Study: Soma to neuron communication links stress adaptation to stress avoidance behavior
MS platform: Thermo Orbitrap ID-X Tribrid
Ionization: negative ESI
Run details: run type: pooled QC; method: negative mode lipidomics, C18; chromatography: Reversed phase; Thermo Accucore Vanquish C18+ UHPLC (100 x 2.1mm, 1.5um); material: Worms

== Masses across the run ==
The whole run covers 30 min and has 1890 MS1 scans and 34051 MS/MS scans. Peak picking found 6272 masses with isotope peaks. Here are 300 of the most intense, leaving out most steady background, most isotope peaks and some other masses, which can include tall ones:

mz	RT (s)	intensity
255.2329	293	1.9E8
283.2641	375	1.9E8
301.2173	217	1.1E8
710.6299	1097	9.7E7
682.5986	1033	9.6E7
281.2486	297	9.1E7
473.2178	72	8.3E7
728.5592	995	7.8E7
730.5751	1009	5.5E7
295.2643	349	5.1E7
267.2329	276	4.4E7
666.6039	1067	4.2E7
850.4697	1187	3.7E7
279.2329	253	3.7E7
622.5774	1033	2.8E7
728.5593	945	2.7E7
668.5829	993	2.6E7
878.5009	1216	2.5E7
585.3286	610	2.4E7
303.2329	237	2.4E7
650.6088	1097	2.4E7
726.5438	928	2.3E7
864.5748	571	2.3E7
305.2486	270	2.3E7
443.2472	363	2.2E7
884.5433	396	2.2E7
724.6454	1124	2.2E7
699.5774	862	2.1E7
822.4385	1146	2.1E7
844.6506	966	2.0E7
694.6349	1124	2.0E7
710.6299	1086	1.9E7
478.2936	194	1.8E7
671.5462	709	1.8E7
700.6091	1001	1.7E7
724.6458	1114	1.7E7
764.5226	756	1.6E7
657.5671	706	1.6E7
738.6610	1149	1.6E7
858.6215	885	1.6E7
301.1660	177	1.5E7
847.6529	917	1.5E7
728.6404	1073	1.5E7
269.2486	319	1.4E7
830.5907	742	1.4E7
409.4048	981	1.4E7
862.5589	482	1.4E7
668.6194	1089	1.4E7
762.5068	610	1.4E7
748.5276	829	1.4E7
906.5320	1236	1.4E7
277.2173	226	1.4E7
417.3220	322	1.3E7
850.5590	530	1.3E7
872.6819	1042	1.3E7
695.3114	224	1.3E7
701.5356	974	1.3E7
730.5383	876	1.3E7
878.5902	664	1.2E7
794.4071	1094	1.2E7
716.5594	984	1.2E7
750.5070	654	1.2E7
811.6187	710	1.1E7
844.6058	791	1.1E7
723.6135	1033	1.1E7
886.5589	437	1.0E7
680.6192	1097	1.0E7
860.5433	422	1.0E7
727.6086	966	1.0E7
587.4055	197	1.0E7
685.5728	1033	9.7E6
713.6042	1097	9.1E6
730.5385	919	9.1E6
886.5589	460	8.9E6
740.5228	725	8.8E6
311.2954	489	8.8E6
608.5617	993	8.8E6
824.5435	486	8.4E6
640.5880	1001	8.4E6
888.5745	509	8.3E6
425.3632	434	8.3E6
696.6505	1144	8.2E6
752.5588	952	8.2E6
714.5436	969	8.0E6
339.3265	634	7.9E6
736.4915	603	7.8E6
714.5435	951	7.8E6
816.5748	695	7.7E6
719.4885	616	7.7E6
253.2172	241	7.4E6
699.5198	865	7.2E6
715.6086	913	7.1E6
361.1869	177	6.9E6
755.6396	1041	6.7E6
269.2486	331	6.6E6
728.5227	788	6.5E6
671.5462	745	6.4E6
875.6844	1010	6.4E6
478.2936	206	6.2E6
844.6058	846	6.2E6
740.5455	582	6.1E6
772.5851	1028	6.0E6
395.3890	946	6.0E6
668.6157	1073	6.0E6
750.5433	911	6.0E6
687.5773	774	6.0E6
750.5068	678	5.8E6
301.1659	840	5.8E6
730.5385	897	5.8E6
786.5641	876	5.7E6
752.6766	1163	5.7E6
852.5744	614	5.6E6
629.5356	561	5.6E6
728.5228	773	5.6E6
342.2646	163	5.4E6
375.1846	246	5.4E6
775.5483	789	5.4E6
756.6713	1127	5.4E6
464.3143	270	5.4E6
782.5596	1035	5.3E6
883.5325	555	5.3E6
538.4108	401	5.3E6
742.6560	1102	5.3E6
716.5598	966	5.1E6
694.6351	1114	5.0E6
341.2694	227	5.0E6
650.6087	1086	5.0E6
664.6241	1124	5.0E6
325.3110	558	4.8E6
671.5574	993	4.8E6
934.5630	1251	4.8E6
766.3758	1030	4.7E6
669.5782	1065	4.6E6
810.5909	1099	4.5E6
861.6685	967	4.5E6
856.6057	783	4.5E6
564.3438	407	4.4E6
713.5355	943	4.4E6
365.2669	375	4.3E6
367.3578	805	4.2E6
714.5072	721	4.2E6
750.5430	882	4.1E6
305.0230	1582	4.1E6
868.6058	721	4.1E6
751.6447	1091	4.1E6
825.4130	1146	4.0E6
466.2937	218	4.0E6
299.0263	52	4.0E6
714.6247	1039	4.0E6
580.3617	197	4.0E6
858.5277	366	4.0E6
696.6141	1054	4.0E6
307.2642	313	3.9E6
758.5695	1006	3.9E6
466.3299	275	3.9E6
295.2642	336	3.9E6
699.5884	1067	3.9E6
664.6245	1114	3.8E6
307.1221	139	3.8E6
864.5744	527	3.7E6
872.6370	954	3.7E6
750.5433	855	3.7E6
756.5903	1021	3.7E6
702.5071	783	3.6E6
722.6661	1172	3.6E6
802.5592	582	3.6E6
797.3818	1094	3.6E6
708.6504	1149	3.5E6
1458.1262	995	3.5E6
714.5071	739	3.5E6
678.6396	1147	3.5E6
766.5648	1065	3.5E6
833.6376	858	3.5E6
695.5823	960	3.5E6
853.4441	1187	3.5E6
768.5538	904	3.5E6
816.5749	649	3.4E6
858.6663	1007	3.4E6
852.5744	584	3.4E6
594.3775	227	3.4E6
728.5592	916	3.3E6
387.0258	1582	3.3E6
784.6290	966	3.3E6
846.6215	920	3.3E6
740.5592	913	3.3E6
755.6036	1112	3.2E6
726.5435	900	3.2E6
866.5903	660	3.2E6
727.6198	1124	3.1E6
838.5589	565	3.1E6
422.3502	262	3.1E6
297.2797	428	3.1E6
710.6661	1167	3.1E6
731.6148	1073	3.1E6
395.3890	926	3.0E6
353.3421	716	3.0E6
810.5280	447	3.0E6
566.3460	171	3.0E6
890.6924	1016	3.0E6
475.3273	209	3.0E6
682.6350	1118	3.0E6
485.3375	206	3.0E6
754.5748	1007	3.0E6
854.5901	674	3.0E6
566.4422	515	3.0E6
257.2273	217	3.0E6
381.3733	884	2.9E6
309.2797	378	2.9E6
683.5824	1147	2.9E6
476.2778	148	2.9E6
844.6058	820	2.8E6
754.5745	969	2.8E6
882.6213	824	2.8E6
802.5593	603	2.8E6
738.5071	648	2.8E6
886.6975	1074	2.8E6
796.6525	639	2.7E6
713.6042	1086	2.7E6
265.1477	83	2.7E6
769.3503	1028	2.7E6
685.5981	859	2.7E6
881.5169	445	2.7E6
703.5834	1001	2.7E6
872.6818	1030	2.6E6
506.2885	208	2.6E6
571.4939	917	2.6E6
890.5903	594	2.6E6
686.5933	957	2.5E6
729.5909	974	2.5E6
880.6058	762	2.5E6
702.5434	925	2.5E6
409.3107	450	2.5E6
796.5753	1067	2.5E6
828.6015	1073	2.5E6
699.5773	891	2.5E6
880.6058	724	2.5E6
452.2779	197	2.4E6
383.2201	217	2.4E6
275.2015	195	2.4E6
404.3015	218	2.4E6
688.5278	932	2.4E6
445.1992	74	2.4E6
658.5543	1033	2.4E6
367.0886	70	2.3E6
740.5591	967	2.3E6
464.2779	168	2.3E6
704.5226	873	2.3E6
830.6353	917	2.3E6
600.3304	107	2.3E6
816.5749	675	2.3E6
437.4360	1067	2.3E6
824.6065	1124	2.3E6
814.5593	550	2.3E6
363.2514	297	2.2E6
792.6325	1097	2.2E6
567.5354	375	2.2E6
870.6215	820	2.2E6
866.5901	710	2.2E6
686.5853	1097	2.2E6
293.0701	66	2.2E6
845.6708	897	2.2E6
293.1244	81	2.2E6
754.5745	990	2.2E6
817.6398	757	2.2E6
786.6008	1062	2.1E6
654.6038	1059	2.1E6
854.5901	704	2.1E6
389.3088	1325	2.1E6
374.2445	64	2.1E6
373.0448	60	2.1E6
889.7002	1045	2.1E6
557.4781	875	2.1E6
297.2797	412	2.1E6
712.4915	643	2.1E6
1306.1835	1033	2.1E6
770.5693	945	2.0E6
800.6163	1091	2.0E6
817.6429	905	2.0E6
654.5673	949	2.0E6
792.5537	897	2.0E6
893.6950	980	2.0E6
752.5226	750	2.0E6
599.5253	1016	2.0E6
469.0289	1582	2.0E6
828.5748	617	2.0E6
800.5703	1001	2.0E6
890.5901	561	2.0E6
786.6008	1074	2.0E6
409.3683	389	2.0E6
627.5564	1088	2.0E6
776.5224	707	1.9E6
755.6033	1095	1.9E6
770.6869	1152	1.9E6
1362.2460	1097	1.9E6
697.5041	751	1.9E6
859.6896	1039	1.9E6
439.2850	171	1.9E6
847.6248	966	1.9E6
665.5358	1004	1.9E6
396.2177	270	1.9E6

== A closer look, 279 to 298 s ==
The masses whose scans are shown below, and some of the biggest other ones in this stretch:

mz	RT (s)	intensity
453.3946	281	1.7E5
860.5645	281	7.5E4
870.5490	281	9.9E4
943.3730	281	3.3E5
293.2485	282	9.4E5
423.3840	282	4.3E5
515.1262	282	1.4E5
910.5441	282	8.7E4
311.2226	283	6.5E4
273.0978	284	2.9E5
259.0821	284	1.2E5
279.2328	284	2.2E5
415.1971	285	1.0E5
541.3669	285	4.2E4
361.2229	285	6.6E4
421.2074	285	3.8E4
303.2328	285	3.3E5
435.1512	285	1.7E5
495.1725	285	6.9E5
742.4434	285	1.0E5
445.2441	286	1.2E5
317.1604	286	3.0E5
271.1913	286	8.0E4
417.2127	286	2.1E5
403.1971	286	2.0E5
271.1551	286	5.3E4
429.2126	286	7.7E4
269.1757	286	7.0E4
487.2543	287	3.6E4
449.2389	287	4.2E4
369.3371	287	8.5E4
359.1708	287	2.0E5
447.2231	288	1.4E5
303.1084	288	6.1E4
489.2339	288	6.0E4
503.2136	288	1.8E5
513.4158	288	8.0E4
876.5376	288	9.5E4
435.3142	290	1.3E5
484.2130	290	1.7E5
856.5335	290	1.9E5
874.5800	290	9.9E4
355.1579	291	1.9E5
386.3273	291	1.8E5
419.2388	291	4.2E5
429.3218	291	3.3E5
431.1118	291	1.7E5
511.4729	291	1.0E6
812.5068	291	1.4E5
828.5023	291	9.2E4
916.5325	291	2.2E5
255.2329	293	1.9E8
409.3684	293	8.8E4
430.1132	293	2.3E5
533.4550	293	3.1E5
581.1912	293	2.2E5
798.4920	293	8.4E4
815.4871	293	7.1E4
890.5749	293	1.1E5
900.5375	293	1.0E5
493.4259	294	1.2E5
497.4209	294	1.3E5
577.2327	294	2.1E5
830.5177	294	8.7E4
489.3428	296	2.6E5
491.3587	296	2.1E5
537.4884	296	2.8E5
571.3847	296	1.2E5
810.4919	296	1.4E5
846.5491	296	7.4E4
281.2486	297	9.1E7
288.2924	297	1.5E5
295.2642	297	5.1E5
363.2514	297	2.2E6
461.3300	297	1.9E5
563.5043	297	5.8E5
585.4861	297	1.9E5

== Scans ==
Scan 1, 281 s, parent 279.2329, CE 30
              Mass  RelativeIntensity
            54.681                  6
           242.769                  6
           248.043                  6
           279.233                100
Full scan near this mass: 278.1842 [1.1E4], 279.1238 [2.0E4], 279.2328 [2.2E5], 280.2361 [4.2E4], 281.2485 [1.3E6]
Best ion formula, uncertain: C18H31O2-. A better scan would help confirm this.

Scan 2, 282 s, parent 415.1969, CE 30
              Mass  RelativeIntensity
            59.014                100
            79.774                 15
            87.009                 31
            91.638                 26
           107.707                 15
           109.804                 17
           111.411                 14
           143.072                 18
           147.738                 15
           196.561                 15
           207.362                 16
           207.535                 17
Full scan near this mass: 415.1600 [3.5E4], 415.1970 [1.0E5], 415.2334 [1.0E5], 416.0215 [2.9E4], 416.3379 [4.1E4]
Best ion formula, uncertain: C20H31O9-. Some main peaks are unassigned, so the spectrum may be mixed. The spectrum may be mixed.

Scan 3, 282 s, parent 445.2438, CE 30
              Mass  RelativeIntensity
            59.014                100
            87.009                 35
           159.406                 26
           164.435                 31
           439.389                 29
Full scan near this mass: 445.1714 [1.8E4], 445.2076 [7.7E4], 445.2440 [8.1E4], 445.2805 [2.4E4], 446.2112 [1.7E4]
Best ion formula, uncertain: C22H37O9-. The spectrum may be mixed.
Peak formulas, by exact mass:
87.009: C3H3O3-
59.014: C2H3O2-

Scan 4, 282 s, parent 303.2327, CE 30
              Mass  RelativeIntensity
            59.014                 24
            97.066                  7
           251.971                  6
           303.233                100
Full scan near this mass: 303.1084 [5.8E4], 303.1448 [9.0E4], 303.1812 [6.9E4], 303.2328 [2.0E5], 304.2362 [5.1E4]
Likely formula C20H32O2 ([M-H]-, ion C20H31O2-). The spectrum may be mixed.
Peak formulas, by exact mass:
303.233: C20H31O2- (precursor)
97.066: C6H9O-
59.014: C2H3O2-

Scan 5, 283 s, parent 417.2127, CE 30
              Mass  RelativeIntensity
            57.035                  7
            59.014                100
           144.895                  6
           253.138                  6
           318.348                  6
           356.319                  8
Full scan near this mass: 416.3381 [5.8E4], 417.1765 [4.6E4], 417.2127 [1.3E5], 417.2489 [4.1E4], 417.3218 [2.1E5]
The ion is C20H33O9-. A better scan would help confirm this. The spectrum may be mixed.
Peak formulas, by exact mass:
59.014: C2H3O2-
57.035: C3H5O-

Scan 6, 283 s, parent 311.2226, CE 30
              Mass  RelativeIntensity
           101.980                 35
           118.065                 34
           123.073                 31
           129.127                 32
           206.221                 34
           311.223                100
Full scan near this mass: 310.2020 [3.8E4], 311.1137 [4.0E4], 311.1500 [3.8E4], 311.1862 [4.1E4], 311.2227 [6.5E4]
Best ion formula, uncertain: C18H31O4-. A better scan would help confirm this. The spectrum may be mixed.

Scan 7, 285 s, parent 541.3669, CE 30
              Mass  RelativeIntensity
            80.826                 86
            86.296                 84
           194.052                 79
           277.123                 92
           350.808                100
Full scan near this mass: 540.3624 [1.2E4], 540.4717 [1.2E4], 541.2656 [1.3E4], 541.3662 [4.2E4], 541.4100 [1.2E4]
The ion is C29H53N2O5S-. A better scan would help confirm this. Some main peaks are unassigned, so the spectrum may be mixed.

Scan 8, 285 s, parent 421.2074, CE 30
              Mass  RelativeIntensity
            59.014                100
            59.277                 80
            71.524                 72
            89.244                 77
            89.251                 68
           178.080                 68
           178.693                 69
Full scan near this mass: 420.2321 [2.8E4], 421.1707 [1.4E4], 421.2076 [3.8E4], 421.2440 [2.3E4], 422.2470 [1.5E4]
Best ion formula, uncertain: C19H33O10-. A better scan would help confirm this. Some main peaks are unassigned, so the spectrum may be mixed. The spectrum may be mixed.

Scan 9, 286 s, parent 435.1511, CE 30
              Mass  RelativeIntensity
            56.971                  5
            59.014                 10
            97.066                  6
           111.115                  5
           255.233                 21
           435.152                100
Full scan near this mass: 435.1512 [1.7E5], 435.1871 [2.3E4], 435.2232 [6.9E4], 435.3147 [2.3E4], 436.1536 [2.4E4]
Not annotated.

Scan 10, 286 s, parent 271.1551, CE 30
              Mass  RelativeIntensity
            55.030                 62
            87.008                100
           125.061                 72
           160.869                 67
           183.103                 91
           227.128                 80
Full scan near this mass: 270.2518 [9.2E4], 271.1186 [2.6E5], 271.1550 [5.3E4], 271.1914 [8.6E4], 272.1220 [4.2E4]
Best ion formula, uncertain: C14H23O5-. A better scan would help confirm this. The spectrum may be mixed.
Peak formulas, by exact mass:
227.128: C12H19O4-
183.103: C10H15O3-
125.061: C7H9O2-
87.008: C3H3O3-

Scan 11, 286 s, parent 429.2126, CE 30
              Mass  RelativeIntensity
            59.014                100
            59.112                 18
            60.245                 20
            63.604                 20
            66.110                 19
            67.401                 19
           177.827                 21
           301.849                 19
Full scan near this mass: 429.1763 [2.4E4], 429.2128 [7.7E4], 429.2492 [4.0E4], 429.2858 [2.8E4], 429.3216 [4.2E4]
The ion is C21H33O9-. A better scan would help confirm this. Some main peaks are unassigned, so the spectrum may be mixed. The spectrum may be mixed.

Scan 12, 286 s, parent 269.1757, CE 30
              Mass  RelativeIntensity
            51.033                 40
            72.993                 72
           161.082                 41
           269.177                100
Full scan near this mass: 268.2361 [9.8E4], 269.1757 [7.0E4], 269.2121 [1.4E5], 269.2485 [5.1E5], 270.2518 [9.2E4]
Best ion formula, uncertain: C15H25O4-. The spectrum may be mixed.
Peak formulas, by exact mass:
269.177: C15H25O4- (precursor)
161.082: C7H13O4-
72.993: C2HO3-

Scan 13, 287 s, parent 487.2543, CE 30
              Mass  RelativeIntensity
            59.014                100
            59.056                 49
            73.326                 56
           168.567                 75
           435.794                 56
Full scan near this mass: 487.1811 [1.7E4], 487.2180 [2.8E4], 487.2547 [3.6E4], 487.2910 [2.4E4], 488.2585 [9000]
Best ion formula, uncertain: C24H39O10-. A better scan would help confirm this. Some main peaks are unassigned, so the spectrum may be mixed. The spectrum may be mixed.

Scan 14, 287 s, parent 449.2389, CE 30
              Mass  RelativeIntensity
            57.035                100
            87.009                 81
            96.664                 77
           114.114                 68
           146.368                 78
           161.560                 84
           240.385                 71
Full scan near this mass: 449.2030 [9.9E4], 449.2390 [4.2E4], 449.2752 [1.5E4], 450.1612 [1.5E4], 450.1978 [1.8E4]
Best ion formula, uncertain: C21H37O10-. Another ion of the same compound would help confirm this. Some main peaks are unassigned, so the spectrum may be mixed. The spectrum may be mixed.

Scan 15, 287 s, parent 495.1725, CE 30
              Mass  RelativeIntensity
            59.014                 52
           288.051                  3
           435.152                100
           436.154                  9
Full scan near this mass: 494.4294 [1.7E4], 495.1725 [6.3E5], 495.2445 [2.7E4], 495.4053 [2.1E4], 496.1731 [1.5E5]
Tentative formulas, best first: C21H27N4O10-, score 0.48. Neutral losses: C2H4O2 to 435.152.

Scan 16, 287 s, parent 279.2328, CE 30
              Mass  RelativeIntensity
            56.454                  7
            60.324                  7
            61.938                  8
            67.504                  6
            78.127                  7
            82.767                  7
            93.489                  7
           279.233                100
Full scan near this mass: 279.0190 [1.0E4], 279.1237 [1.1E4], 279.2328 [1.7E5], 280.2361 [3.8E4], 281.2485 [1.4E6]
Best ion formula, uncertain: C18H31O2-. A better scan would help confirm this.

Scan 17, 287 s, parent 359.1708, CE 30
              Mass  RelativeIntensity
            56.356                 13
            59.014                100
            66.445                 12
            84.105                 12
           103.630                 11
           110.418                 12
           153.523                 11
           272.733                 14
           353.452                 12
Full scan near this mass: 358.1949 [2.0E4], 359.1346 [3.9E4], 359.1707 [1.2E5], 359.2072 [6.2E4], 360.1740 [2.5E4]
Best ion formula, uncertain: C17H27O8-. The spectrum may be mixed.
Peak formulas, by exact mass:
59.014: C2H3O2-

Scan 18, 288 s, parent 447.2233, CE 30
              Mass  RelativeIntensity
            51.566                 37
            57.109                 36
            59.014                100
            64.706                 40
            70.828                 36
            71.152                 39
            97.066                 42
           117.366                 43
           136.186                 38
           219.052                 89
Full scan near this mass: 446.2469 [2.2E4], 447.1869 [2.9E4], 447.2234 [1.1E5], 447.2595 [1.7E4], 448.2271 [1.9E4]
Best ion formula, uncertain: C21H35O10-. Some main peaks are unassigned, so the spectrum may be mixed.

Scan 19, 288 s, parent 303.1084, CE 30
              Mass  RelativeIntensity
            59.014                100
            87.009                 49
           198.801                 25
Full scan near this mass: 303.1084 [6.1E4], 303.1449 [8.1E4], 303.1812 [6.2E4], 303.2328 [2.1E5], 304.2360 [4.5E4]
Best ion formula, uncertain: C13H19O8-. The spectrum may be mixed.
Peak formulas, by exact mass:
87.009: C3H3O3-
59.014: C2H3O2-

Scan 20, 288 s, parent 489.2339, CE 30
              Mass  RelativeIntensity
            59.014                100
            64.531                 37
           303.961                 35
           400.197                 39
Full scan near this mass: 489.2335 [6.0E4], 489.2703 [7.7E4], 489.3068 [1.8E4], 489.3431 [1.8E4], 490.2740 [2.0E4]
Best ion formula, uncertain: C23H37O11-. Another ion of the same compound would help confirm this. The spectrum may be mixed.

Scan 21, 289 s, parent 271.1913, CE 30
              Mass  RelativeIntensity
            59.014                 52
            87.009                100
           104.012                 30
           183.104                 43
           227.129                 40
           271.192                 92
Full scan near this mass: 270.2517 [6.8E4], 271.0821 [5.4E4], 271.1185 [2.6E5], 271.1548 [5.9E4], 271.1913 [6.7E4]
The ion is C15H27O4-.
Peak formulas, by exact mass:
271.192: C15H27O4- (precursor)
227.129: C12H19O4-
87.009: C3H3O3-
59.014: C2H3O2-

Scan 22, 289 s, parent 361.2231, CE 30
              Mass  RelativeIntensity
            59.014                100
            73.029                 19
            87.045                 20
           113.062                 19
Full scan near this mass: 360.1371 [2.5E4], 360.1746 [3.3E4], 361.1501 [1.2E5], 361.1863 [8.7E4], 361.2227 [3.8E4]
The ion is C18H33O7-.
Peak formulas, by exact mass:
113.062: C6H9O2-
87.045: C4H7O2-
73.029: C3H5O2-
59.014: C2H3O2-

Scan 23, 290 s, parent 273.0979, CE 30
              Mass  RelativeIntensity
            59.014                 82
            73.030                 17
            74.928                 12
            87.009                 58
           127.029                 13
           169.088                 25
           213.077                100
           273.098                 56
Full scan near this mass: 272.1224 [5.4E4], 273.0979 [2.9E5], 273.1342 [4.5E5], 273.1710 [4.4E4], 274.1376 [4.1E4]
The ion is C12H17O7-.
Peak formulas, by exact mass:
273.098: C12H17O7- (precursor)
213.077: C10H13O5-
87.009: C3H3O3-
73.030: C3H5O2-
59.014: C2H3O2-

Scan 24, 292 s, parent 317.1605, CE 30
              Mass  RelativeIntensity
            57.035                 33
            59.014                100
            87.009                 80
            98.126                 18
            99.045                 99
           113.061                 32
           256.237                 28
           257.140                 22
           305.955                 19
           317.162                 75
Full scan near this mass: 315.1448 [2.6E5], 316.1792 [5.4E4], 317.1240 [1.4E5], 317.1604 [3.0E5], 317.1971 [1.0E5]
The ion is C15H25O7-.
Peak formulas, by exact mass:
317.162: C15H25O7- (precursor)
257.140: C13H21O5-
113.061: C6H9O2-
99.045: C5H7O2-
87.009: C3H3O3-
59.014: C2H3O2-
57.035: C3H5O-

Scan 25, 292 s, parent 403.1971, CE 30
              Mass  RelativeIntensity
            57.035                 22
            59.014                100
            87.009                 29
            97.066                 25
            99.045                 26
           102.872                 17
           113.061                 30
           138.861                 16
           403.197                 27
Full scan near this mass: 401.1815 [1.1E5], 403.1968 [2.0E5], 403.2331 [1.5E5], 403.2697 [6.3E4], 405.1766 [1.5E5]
The ion is C19H31O9-.
Peak formulas, by exact mass:
403.197: C19H31O9- (precursor)
113.061: C6H9O2-
99.045: C5H7O2-
97.066: C6H9O-
87.009: C3H3O3-
59.014: C2H3O2-
57.035: C3H5O-

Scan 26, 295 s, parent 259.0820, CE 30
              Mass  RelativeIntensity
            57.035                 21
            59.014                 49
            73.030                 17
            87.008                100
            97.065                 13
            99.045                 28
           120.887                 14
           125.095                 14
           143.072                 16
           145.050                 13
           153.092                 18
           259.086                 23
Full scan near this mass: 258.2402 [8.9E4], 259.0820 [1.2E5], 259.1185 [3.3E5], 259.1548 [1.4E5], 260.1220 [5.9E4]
The ion is C11H15O7-.
Peak formulas, by exact mass:
153.092: C9H13O2-
145.050: C6H9O4-
99.045: C5H7O2-
97.065: C6H9O-
87.008: C3H3O3-
73.030: C3H5O2-
59.014: C2H3O2-
57.035: C3H5O-

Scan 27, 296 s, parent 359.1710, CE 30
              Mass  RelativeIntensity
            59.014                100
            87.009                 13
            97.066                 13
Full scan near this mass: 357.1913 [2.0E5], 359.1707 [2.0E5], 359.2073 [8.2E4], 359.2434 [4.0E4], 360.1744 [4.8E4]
The ion is C17H27O8-.
Peak formulas, by exact mass:
97.066: C6H9O-
87.009: C3H3O3-
59.014: C2H3O2-

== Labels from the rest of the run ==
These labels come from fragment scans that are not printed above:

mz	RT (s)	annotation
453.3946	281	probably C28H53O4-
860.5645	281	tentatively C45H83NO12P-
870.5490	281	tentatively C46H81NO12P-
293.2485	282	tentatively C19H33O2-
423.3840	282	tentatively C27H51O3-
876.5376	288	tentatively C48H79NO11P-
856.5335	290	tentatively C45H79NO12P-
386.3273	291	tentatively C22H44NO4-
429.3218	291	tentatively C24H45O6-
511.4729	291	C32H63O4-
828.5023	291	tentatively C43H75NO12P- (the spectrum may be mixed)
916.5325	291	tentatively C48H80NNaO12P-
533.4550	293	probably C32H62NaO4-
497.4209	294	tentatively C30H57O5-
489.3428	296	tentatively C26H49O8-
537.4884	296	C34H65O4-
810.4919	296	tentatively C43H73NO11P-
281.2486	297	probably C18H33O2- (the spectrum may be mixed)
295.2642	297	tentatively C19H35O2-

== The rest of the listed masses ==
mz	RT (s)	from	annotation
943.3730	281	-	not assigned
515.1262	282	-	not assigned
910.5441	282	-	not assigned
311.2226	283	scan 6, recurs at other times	tentatively C18H31O4- (the spectrum may be mixed) (perhaps background, or a peak's tail)
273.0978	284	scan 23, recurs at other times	C12H17O7- (perhaps background, or a peak's tail)
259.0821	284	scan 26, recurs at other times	C11H15O7- (perhaps background, or a peak's tail)
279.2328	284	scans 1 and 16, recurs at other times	tentatively C18H31O2- (perhaps background, or a peak's tail)
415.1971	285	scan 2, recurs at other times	tentatively C20H31O9- (the spectrum may be mixed) (perhaps background, or a peak's tail)
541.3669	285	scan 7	probably C29H53N2O5S- (the spectrum may be mixed)
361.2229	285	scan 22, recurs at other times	C18H33O7- (perhaps background, or a peak's tail)
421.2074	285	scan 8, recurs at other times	tentatively C19H33O10- (the spectrum may be mixed) (perhaps background, or a peak's tail)
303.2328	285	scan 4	probably C20H32O2 [M-H]- (the spectrum may be mixed)
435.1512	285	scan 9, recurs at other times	not assigned (perhaps background, or a peak's tail)
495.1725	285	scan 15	not assigned
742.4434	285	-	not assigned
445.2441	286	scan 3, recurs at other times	tentatively C22H37O9- (the spectrum may be mixed) (perhaps background, or a peak's tail)
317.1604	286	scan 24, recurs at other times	C15H25O7- (perhaps background, or a peak's tail)
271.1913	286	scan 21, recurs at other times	C15H27O4- (perhaps background, or a peak's tail)
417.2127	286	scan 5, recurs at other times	probably C20H33O9- (the spectrum may be mixed) (perhaps background, or a peak's tail)
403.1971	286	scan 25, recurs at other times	C19H31O9- (perhaps background, or a peak's tail)
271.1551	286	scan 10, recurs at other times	tentatively C14H23O5- (the spectrum may be mixed) (perhaps background, or a peak's tail)
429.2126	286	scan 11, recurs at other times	probably C21H33O9- (the spectrum may be mixed) (perhaps background, or a peak's tail)
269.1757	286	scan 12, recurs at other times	tentatively C15H25O4- (the spectrum may be mixed) (perhaps background, or a peak's tail)
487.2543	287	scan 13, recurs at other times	tentatively C24H39O10- (the spectrum may be mixed) (perhaps background, or a peak's tail)
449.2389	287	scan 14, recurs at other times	tentatively C21H37O10- (the spectrum may be mixed) (perhaps background, or a peak's tail)
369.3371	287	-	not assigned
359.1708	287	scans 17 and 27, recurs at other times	tentatively C17H27O8- (the spectrum may be mixed) (perhaps background, or a peak's tail)
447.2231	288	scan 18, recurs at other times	tentatively C21H35O10- (the spectrum may be mixed) (perhaps background, or a peak's tail)
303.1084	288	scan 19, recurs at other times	tentatively C13H19O8- (the spectrum may be mixed) (perhaps background, or a peak's tail)
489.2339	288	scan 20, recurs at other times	tentatively C23H37O11- (the spectrum may be mixed) (perhaps background, or a peak's tail)
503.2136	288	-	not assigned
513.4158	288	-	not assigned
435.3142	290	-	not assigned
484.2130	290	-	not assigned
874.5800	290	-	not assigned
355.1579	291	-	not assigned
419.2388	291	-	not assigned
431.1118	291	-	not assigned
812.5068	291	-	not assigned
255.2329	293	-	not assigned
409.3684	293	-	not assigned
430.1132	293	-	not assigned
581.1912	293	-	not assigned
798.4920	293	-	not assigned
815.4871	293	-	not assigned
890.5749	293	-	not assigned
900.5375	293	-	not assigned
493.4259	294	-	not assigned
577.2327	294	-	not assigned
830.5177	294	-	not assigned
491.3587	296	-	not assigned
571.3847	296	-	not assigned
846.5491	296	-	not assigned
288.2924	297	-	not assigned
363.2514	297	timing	probably [M-H+CH3COONa]- of the molecule that gives 281.2486 (C18H34O2)
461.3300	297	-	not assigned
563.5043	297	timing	probably [2M-H]- of the molecule that gives 281.2486 (C18H34O2)
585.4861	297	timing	probably [2M+Na-2H]- of the molecule that gives 281.2486 (C18H34O2)

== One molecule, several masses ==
- At 297 s, 4 masses probably come from one molecule, C18H34O2: 281.2486 [M-H]-, 363.2514 [M-H+CH3COONa]-, 563.5043 [2M-H]- and 585.4861 [2M+Na-2H]-.